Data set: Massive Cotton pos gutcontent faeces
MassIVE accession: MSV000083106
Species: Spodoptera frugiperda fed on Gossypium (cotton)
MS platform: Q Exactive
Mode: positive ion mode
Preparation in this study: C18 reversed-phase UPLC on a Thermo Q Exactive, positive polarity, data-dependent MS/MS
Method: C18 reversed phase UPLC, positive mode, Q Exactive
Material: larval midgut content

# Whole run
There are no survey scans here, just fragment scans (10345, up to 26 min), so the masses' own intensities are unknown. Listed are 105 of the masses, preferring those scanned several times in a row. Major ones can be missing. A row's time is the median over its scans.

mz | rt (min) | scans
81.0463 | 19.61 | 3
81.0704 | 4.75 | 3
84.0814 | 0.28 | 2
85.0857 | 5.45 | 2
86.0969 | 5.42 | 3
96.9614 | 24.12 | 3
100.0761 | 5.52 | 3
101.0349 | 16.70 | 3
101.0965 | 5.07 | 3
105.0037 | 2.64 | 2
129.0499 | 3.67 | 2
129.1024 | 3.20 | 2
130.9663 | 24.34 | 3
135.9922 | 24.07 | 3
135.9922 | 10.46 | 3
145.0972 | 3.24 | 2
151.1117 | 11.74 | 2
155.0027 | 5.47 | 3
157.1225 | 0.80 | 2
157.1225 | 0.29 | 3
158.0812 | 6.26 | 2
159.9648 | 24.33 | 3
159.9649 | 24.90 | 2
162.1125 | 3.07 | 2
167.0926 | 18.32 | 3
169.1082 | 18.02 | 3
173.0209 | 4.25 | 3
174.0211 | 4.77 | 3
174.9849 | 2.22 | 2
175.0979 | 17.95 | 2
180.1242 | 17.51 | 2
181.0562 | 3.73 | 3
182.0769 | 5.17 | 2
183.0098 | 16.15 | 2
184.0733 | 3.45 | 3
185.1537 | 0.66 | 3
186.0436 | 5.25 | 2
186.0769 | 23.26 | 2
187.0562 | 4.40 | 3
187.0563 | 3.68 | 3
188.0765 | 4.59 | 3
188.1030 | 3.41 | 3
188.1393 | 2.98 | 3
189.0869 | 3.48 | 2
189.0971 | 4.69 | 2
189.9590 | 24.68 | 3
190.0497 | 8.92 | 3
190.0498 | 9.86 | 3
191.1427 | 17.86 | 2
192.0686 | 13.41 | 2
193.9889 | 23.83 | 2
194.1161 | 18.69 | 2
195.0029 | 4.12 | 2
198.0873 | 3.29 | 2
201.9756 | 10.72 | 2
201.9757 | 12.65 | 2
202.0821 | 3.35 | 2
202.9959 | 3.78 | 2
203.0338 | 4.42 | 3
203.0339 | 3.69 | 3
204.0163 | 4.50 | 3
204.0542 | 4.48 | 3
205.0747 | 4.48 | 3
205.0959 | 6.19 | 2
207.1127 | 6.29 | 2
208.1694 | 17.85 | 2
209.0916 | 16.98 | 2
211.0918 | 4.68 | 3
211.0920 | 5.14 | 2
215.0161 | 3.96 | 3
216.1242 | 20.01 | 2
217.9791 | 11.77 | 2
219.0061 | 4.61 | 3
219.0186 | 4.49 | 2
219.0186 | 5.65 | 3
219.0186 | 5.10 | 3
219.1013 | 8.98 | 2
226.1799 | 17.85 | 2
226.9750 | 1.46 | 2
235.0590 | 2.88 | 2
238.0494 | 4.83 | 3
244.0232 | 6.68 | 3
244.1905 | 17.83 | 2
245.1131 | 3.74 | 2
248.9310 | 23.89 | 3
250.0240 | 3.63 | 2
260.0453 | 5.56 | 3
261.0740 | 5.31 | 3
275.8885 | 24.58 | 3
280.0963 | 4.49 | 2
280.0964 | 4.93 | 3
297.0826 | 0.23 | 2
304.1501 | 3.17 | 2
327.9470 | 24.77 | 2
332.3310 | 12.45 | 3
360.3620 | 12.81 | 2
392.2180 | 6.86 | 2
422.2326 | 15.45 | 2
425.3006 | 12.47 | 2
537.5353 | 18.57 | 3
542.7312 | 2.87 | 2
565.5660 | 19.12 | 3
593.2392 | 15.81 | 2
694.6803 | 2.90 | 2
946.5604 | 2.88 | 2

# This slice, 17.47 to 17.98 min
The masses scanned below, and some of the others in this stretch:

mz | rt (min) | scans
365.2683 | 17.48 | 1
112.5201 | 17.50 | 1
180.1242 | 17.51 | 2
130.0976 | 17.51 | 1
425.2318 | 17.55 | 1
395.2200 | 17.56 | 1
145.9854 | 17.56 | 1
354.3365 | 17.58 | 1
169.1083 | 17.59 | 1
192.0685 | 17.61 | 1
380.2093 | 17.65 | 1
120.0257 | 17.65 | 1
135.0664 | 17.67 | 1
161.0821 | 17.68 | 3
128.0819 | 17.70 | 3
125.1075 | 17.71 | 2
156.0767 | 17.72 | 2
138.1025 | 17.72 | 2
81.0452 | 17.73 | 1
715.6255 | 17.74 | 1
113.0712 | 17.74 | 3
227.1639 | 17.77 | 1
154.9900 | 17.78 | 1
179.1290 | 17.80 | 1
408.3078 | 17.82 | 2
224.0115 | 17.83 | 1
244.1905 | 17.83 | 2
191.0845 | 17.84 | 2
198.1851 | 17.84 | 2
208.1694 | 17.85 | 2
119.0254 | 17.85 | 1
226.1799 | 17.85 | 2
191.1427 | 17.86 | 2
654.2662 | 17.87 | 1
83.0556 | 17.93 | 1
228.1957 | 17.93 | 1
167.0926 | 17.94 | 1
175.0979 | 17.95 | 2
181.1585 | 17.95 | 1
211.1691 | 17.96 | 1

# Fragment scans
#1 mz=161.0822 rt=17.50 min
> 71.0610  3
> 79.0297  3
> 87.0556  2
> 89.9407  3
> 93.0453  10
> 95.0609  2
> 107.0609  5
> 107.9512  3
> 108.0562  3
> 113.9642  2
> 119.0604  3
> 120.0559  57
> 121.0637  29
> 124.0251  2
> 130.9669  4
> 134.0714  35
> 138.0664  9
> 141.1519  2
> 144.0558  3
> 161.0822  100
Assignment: Ion formula C8H9N4+; adduct and structure open.
Fragment ions:
  79.0297: C4H3N2+ (loss of C4H6N2)
  93.0453: C5H5N2+ (loss of C3H4N2)
  107.0609: C6H7N2+ (loss of C2H2N2)
  108.0562: C5H6N3+ (loss of C3H3N)
  119.0604: C7H7N2+ (loss of CH2N2)
  120.0559: C6H6N3+ (loss of C2H3N)
  121.0637: C6H7N3+•
  134.0714: C7H8N3+ (loss of HCN)
  144.0558: C8H6N3+ (loss of NH3)
  161.0822: C8H9N4+ precursor

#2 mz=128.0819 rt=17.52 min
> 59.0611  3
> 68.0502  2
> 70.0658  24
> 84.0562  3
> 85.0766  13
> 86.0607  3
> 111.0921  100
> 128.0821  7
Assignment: Tentative composition C5H10N3O+. Some main peaks are unassigned, so the spectrum may be mixed.

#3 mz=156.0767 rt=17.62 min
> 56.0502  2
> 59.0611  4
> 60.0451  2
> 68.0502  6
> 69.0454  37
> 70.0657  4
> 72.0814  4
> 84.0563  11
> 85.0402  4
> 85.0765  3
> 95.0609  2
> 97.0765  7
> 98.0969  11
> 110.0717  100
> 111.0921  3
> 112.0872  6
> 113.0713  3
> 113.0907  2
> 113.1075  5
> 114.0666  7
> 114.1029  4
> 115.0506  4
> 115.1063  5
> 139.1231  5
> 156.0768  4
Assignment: C6H10N3O2+; most likely C6H9N3O2 as [M+H]+. No structure assigned.
Structure candidates for C6H9N3O2 [M+H]+, most likely first:
  13% histidine, NC(Cc1c[nH]cn1)C(=O)O
  7% 3-(1-Pyrazolyl)-alanine, NC(Cn1cccn1)C(=O)O
  7% 2-(pyrazol-1-ylamino)propanoic acid, CC(Nn1cccn1)C(=O)O
  73% not listed
Fragment ions:
  59.0611: C2H7N2+ (loss of C4H3NO2)
  68.0502: C4H6N+ (loss of C2H4N2O2)
  69.0454: C3H5N2+ (loss of C3H5NO2)
  84.0563: C3H6N3+ (loss of C3H4O2)
  85.0402: C3H5N2O+ (loss of C3H5NO)
  97.0765: C5H9N2+ (loss of CHNO2)
  110.0717: C5H8N3+ (loss of CH2O2)
  112.0872: C5H10N3+ (loss of CO2)
  114.0666: C4H8N3O+ (loss of C2H2O)
  115.0506: C4H7N2O2+ (loss of C2H3N)
  156.0768: C6H10N3O2+ precursor

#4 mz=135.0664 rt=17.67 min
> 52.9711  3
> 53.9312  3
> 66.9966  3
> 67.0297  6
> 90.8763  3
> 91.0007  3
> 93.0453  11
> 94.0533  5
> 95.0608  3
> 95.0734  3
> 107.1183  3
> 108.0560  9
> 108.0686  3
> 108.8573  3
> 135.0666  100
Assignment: C6H7N4+; most likely C6H6N4 as [M+H]+. No structure assigned.
Structure candidates for C6H6N4 [M+H]+, most likely first:
  16% 6,7-dihydropteridine, c1ncc2c(n1)=NCCN=2
  14% [1,2,4]triazolo[4,3-a]pyridin-3-amine, Nc1nnc2ccccn12
  7% 7aH-imidazo[4,5-b]pyridin-2-amine, NC1=NC2C=CC=NC2=N1
  63% not listed
Fragment ions:
  67.0297: C3H3N2+ (loss of C3H4N2)
  93.0453: C5H5N2+ (loss of CH2N2)
  94.0533: C5H6N2+•
  95.0608: C5H7N2+ (loss of CN2)
  108.0560: C5H6N3+ (loss of HCN)
  135.0666: C6H7N4+ precursor

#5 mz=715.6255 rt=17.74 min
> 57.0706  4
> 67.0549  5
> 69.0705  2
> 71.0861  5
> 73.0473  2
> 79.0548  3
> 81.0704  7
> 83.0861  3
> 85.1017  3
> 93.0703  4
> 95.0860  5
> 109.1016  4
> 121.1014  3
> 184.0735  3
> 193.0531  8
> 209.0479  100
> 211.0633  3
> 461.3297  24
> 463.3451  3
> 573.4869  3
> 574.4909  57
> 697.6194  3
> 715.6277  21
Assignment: Small ions: 95.0860 C7H11+, 81.0704 C6H9+. Formula candidates: C45H84N2O2P+ 0.12. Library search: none.

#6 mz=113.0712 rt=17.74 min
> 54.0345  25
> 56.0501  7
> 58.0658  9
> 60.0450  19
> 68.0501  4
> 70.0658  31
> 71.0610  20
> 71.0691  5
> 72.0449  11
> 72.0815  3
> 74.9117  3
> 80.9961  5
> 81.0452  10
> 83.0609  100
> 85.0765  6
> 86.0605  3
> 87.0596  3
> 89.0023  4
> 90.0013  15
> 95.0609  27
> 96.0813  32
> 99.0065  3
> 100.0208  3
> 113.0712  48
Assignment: C5H9N2O+; most likely C5H8N2O as [M+H]+. No structure assigned.
Structure candidates for C5H8N2O [M+H]+, most likely first:
  13% 3-(2-oxoethylamino)propanenitrile, N#CCCNCC=O
  9% 2H-pyrimidin-1-ylmethanol, OCN1C=CC=NC1
  78% not listed
Fragment ions:
  54.0345: C3H4N+ (loss of C2H5NO)
  56.0501: C3H6N+ (loss of C2H3NO)
  58.0658: C3H8N+ (loss of C2HNO)
  60.0450: C2H6NO+ (loss of C3H3N)
  68.0501: C4H6N+ (loss of CH3NO)
  70.0658: C4H8N+ (loss of HNCO)
  71.0610: C3H7N2+ (loss of C2H2O)
  72.0449: C3H6NO+ (loss of C2H3N)
  81.0452: C4H5N2+ (loss of CH4O)
  83.0609: C4H7N2+ (loss of CH2O)
  85.0765: C4H9N2+ (loss of CO)
  95.0609: C5H7N2+ (loss of H2O)
  113.0712: C5H9N2O+ precursor

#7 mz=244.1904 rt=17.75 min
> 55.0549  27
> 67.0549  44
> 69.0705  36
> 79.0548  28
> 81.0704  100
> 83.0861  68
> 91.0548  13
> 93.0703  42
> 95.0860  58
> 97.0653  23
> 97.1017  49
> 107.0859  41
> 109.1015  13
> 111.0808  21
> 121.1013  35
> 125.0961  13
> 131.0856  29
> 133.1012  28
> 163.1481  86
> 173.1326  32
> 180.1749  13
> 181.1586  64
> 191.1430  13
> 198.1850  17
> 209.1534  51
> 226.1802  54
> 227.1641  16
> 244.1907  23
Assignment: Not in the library, but it fragments like Brassylic acid (O=C(O)CCCCCCCCCCCC(=O)O) offset by -0.9840 = +HN -O. Ion C13H26NO3+, neutral C13H25NO3. Most simply O replaced by NH (such as acid to amide), position undetermined. The formula is firmer than the structure.
Fragment ions:
  55.0549: C4H7+
  67.0549: C5H7+
  69.0705: C5H9+
  79.0548: C6H7+
  81.0704: C6H9+
  83.0861: C6H11+
  91.0548: C7H7+
  93.0703: C7H9+
  95.0860: C7H11+
  97.0653: C6H9O+
  97.1017: C7H13+
  107.0859: C8H11+
  109.1015: C8H13+
  111.0808: C7H11O+
  121.1013: C9H13+
  125.0961: C8H13O+
  131.0856: C10H11+
  163.1481: C12H19+
  173.1326: C13H17+
  180.1749: C12H22N+ (loss of CH2O2 + H2O)
  181.1586: C12H21O+ (loss of CH5NO2)
  191.1430: C13H19O+ (loss of 2 H2O + NH3)
  198.1850: C12H24NO+ (loss of CH2O2)
  209.1534: C13H21O2+ (loss of H2O + NH3)
  226.1802: C13H24NO2+ (loss of H2O)
  227.1641: C13H23O3+ (loss of NH3)
  244.1907: C13H26NO3+ precursor

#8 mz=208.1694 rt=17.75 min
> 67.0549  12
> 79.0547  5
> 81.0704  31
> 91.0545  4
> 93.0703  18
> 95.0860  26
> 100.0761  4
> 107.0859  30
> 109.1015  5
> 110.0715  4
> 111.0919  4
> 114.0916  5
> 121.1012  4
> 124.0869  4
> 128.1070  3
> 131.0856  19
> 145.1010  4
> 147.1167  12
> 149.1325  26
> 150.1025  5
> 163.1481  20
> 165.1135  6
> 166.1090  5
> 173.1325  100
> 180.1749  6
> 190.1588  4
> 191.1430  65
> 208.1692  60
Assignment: Ion formula C13H22NO+; adduct and structure open.
Fragment ions:
  67.0549: C5H7+
  79.0547: C6H7+
  81.0704: C6H9+
  91.0545: C7H7+
  93.0703: C7H9+
  95.0860: C7H11+
  100.0761: C5H10NO+
  107.0859: C8H11+
  109.1015: C8H13+ (loss of C5H9NO)
  114.0916: C6H12NO+ (loss of C7H10)
  131.0856: C10H11+
  147.1167: C11H15+ (loss of C2H7NO)
  149.1325: C11H17+ (loss of C2H5NO)
  163.1481: C12H19+ (loss of CH3NO)
  173.1325: C13H17+ (loss of H2O + NH3)
  180.1749: C12H22N+ (loss of CO)
  191.1430: C13H19O+ (loss of NH3)
  208.1692: C13H22NO+ precursor

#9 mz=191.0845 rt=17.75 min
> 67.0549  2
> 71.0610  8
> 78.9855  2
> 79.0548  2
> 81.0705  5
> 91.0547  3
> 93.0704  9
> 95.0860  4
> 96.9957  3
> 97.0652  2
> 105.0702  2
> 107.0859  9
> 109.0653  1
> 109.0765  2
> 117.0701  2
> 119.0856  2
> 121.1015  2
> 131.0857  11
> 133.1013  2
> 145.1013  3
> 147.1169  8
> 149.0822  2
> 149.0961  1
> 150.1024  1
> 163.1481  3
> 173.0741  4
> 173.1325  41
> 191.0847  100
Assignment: Neutral losses: H2O to 173.0741. Small ions: 95.0860 C7H11+, 91.0547 C7H7+, 81.0705 C6H9+, 71.0610 C3H7N2+. Formula: undetermined. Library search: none.

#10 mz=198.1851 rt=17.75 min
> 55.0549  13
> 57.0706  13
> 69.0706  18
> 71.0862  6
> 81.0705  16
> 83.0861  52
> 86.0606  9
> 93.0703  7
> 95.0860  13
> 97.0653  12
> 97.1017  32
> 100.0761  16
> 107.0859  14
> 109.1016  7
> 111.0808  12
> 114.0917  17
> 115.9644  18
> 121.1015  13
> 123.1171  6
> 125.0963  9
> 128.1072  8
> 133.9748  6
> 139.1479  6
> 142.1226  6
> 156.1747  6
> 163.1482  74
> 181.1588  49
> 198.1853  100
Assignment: Ion formula C12H24NO+; adduct and structure open.
Fragment ions:
  55.0549: C4H7+
  57.0706: C4H9+
  69.0706: C5H9+
  71.0862: C5H11+
  81.0705: C6H9+
  83.0861: C6H11+
  86.0606: C4H8NO+
  93.0703: C7H9+
  95.0860: C7H11+
  97.0653: C6H9O+
  97.1017: C7H13+
  100.0761: C5H10NO+ (loss of C7H14)
  107.0859: C8H11+
  109.1016: C8H13+ (loss of C4H11NO)
  111.0808: C7H11O+ (loss of C5H13N)
  114.0917: C6H12NO+ (loss of C6H12)
  121.1015: C9H13+
  123.1171: C9H15+ (loss of C3H9NO)
  125.0963: C8H13O+ (loss of C4H11N)
  128.1072: C7H14NO+ (loss of C5H10)
  139.1479: C10H19+ (loss of C2H5NO)
  142.1226: C8H16NO+ (loss of C4H8)
  156.1747: C10H22N+ (loss of C2H2O)
  163.1482: C12H19+ (loss of H2O + NH3)
  181.1588: C12H21O+ (loss of NH3)
  198.1853: C12H24NO+ precursor

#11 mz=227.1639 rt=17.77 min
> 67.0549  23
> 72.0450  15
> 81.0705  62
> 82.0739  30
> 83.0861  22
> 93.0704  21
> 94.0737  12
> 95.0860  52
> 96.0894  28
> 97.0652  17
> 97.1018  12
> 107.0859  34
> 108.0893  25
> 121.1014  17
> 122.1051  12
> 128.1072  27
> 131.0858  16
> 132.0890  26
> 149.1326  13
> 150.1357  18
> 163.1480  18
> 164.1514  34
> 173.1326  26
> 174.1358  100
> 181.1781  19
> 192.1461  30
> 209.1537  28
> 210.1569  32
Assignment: Ion formula C13H23O3+; adduct and structure open.

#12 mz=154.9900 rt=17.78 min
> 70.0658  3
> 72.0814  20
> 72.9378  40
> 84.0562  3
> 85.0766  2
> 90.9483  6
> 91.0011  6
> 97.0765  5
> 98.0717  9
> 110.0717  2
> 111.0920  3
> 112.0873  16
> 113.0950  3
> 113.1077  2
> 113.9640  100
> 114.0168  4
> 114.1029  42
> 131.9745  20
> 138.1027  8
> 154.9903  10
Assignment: Likely iron adduct ion: FeC4H7N2O+.

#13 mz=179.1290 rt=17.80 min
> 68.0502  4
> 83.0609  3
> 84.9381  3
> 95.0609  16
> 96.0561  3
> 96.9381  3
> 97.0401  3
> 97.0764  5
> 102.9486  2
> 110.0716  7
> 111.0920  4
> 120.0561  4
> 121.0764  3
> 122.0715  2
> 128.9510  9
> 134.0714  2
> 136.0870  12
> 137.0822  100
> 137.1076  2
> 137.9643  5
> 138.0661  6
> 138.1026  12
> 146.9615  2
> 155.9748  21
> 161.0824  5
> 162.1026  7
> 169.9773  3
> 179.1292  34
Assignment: Ion formula C9H15N4+; adduct and structure open.
Fragment ions:
  95.0609: C5H7N2+ (loss of C4H8N2)
  97.0764: C5H9N2+ (loss of C4H6N2)
  110.0716: C5H8N3+ (loss of C4H7N)
  120.0561: C6H6N3+ (loss of C3H9N)
  136.0870: C7H10N3+ (loss of C2H5N)
  137.0822: C6H9N4+ (loss of C3H6)
  138.1026: C7H12N3+ (loss of C2H3N)
  162.1026: C9H12N3+ (loss of NH3)
  179.1292: C9H15N4+ precursor

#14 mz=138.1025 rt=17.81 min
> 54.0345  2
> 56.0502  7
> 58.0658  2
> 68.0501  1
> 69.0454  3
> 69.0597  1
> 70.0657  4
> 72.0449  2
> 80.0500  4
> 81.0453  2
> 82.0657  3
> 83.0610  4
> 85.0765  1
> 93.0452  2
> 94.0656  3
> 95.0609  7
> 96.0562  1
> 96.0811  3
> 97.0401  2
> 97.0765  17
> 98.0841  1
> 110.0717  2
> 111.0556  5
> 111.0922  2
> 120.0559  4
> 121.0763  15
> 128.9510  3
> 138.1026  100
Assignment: Ion formula C7H12N3+; adduct and structure open.
Fragment ions:
  54.0345: C3H4N+ (loss of C4H8N2)
  56.0502: C3H6N+ (loss of C4H6N2)
  58.0658: C3H8N+ (loss of C4H4N2)
  68.0501: C4H6N+ (loss of C3H6N2)
  69.0454: C3H5N2+ (loss of C4H7N)
  70.0657: C4H8N+ (loss of C3H4N2)
  80.0500: C5H6N+ (loss of C2H6N2)
  81.0453: C4H5N2+ (loss of C3H7N)
  82.0657: C5H8N+ (loss of C2H4N2)
  83.0610: C4H7N2+ (loss of C3H5N)
  85.0765: C4H9N2+ (loss of C3H3N)
  93.0452: C5H5N2+ (loss of C2H7N)
  94.0656: C6H8N+ (loss of CH4N2)
  95.0609: C5H7N2+ (loss of C2H5N)
  96.0562: C4H6N3+ (loss of C3H6)
  96.0811: C6H10N+ (loss of CH2N2)
  97.0765: C5H9N2+ (loss of C2H3N)
  110.0717: C5H8N3+ (loss of C2H4)
  111.0922: C6H11N2+ (loss of HCN)
  121.0763: C7H9N2+ (loss of NH3)
  138.1026: C7H12N3+ precursor

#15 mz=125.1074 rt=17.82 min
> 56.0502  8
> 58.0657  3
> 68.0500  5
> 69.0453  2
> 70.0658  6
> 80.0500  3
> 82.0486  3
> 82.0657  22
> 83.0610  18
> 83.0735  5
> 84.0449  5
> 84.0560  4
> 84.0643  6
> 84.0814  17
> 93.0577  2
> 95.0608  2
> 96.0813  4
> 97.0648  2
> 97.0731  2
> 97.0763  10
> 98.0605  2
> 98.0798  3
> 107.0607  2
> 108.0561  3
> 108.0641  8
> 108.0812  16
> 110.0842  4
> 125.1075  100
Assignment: Ion formula C7H13N2+; adduct and structure open.
Fragment ions:
  56.0502: C3H6N+ (loss of C4H7N)
  58.0657: C3H8N+ (loss of C4H5N)
  68.0500: C4H6N+ (loss of C3H7N)
  69.0453: C3H5N2+ (loss of C4H8)
  70.0658: C4H8N+ (loss of C3H5N)
  80.0500: C5H6N+ (loss of C2H7N)
  82.0657: C5H8N+ (loss of C2H5N)
  83.0610: C4H7N2+ (loss of C3H6)
  84.0814: C5H10N+ (loss of C2H3N)
  95.0608: C5H7N2+ (loss of C2H6)
  96.0813: C6H10N+ (loss of CH3N)
  97.0763: C5H9N2+ (loss of C2H4)
  108.0812: C7H10N+ (loss of NH3)
  125.1075: C7H13N2+ precursor

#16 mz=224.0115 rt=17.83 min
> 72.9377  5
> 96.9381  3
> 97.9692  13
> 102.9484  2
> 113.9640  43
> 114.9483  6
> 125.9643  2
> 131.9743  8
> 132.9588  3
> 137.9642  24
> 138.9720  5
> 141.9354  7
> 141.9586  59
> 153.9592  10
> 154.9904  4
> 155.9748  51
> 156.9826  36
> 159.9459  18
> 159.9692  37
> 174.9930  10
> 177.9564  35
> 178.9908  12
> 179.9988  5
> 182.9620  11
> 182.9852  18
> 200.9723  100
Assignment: Likely inorganic or metal-containing ion.

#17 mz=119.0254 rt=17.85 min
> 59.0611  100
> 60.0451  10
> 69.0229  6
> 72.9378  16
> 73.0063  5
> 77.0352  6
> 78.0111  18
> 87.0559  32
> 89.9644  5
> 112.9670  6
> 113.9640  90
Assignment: Likely inorganic or metal-containing ion. A better scan would help confirm this.

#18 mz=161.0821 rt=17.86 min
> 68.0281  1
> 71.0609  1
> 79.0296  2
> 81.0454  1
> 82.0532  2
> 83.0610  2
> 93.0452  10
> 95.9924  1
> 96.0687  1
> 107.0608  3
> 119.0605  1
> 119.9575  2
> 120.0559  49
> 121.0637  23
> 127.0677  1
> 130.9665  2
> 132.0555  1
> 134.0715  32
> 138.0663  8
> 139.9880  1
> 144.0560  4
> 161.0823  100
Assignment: Ion formula C8H9N4+; adduct and structure open.
Fragment ions:
  93.0452: C5H5N2+ (loss of C3H4N2)
  107.0608: C6H7N2+ (loss of C2H2N2)
  120.0559: C6H6N3+ (loss of C2H3N)
  121.0637: C6H7N3+•
  134.0715: C7H8N3+ (loss of HCN)
  144.0560: C8H6N3+ (loss of NH3)
  161.0823: C8H9N4+ precursor

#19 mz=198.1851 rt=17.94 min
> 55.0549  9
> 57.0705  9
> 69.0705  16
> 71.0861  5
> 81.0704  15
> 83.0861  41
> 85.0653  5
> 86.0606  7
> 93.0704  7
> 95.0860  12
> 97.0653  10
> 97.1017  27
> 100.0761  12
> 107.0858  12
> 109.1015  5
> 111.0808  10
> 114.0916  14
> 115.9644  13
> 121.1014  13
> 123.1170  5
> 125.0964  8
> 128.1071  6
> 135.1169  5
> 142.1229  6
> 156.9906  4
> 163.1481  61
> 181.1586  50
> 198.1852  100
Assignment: Ion formula C12H24NO+; adduct and structure open.
Fragment ions:
  55.0549: C4H7+
  57.0705: C4H9+
  69.0705: C5H9+
  71.0861: C5H11+
  81.0704: C6H9+
  83.0861: C6H11+
  85.0653: C5H9O+
  86.0606: C4H8NO+
  93.0704: C7H9+
  95.0860: C7H11+
  97.0653: C6H9O+
  97.1017: C7H13+
  100.0761: C5H10NO+ (loss of C7H14)
  107.0858: C8H11+
  109.1015: C8H13+ (loss of C4H11NO)
  111.0808: C7H11O+ (loss of C5H13N)
  114.0916: C6H12NO+ (loss of C6H12)
  121.1014: C9H13+
  123.1170: C9H15+ (loss of C3H9NO)
  125.0964: C8H13O+ (loss of C4H11N)
  128.1071: C7H14NO+ (loss of C5H10)
  135.1169: C10H15+
  142.1229: C8H16NO+ (loss of C4H8)
  163.1481: C12H19+ (loss of H2O + NH3)
  181.1586: C12H21O+ (loss of NH3)
  198.1852: C12H24NO+ precursor

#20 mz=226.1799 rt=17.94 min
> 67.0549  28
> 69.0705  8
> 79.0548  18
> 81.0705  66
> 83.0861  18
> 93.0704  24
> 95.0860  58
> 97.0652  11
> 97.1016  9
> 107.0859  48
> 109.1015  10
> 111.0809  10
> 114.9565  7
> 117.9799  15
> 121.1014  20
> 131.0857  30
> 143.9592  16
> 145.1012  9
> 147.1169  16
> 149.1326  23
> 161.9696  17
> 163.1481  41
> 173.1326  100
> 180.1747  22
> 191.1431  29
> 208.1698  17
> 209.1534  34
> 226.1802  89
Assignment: Ion formula C13H24NO2+; adduct and structure open.
Fragment ions:
  67.0549: C5H7+
  69.0705: C5H9+
  79.0548: C6H7+
  81.0705: C6H9+
  83.0861: C6H11+
  93.0704: C7H9+
  95.0860: C7H11+
  97.0652: C6H9O+
  97.1016: C7H13+
  107.0859: C8H11+
  109.1015: C8H13+
  111.0809: C7H11O+
  121.1014: C9H13+
  131.0857: C10H11+
  145.1012: C11H13+
  147.1169: C11H15+
  149.1326: C11H17+ (loss of C2H7NO2)
  163.1481: C12H19+ (loss of CH5NO2)
  173.1326: C13H17+ (loss of 2 H2O + NH3)
  180.1747: C12H22N+ (loss of CH2O2)
  191.1431: C13H19O+ (loss of H2O + NH3)
  208.1698: C13H22NO+ (loss of H2O)
  209.1534: C13H21O2+ (loss of NH3)
  226.1802: C13H24NO2+ precursor

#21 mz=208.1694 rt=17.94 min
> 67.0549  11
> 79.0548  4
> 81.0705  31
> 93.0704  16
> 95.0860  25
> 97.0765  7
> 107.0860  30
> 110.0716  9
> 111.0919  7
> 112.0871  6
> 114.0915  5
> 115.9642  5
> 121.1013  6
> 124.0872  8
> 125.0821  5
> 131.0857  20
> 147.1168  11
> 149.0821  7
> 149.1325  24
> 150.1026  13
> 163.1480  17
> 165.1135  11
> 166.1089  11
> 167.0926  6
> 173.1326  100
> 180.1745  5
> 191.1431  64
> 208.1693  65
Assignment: Ion formula C13H22NO+; adduct and structure open.
Fragment ions:
  67.0549: C5H7+
  79.0548: C6H7+
  81.0705: C6H9+
  93.0704: C7H9+
  95.0860: C7H11+
  107.0860: C8H11+
  114.0915: C6H12NO+ (loss of C7H10)
  121.1013: C9H13+ (loss of C4H9NO)
  131.0857: C10H11+
  147.1168: C11H15+ (loss of C2H7NO)
  149.1325: C11H17+ (loss of C2H5NO)
  163.1480: C12H19+ (loss of CH3NO)
  173.1326: C13H17+ (loss of H2O + NH3)
  180.1745: C12H22N+ (loss of CO)
  191.1431: C13H19O+ (loss of NH3)
  208.1693: C13H22NO+ precursor

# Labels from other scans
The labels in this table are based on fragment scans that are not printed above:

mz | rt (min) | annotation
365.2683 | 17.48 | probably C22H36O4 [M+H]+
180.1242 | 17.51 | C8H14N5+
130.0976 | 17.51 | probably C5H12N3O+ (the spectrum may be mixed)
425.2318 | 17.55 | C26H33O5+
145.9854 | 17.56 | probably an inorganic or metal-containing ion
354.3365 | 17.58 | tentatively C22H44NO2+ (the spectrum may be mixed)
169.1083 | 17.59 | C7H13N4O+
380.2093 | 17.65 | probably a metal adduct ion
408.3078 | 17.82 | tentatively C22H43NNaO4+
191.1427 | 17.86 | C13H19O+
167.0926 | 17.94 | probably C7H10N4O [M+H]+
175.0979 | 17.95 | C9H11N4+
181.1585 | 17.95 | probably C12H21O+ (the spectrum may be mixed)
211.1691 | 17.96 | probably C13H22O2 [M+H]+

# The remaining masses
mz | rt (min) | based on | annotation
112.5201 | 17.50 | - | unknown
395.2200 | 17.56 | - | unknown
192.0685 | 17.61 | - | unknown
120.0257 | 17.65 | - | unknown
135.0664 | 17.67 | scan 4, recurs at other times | probably C6H6N4 [M+H]+ (perhaps background, or a peak's tail)
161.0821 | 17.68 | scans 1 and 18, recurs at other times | C8H9N4+ (perhaps background, or a peak's tail)
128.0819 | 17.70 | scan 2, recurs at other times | tentatively C5H10N3O+ (the spectrum may be mixed) (perhaps background, or a peak's tail)
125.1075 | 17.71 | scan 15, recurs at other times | C7H13N2+ (perhaps background, or a peak's tail)
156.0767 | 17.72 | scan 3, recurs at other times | probably C6H9N3O2 [M+H]+ (perhaps background, or a peak's tail)
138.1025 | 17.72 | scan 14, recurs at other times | C7H12N3+ (perhaps background, or a peak's tail)
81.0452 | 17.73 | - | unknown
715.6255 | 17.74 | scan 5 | unknown
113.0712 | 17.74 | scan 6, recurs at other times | probably C5H8N2O [M+H]+ (perhaps background, or a peak's tail)
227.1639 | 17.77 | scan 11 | probably C13H23O3+
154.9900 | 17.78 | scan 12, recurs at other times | probably an iron adduct ion (perhaps background, or a peak's tail)
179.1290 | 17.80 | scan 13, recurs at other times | C9H15N4+ (perhaps background, or a peak's tail)
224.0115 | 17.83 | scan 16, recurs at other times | probably an inorganic or metal-containing ion (perhaps background, or a peak's tail)
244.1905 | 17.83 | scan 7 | C13H26NO3+
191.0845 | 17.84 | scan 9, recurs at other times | unknown (perhaps background, or a peak's tail)
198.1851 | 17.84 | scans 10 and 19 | C12H24NO+
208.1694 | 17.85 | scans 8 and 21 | C13H22NO+
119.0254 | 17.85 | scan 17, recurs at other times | probably an inorganic or metal-containing ion (perhaps background, or a peak's tail)
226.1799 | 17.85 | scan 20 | C13H24NO2+
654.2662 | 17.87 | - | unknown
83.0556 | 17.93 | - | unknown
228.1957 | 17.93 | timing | probably [M+NH4]+ of the molecule that gives 211.1691 (C13H22O2)

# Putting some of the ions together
- At 17.96 min, 2 masses probably come from one molecule, C13H22O2: 211.1691 [M+H]+ and 228.1957 [M+NH4]+.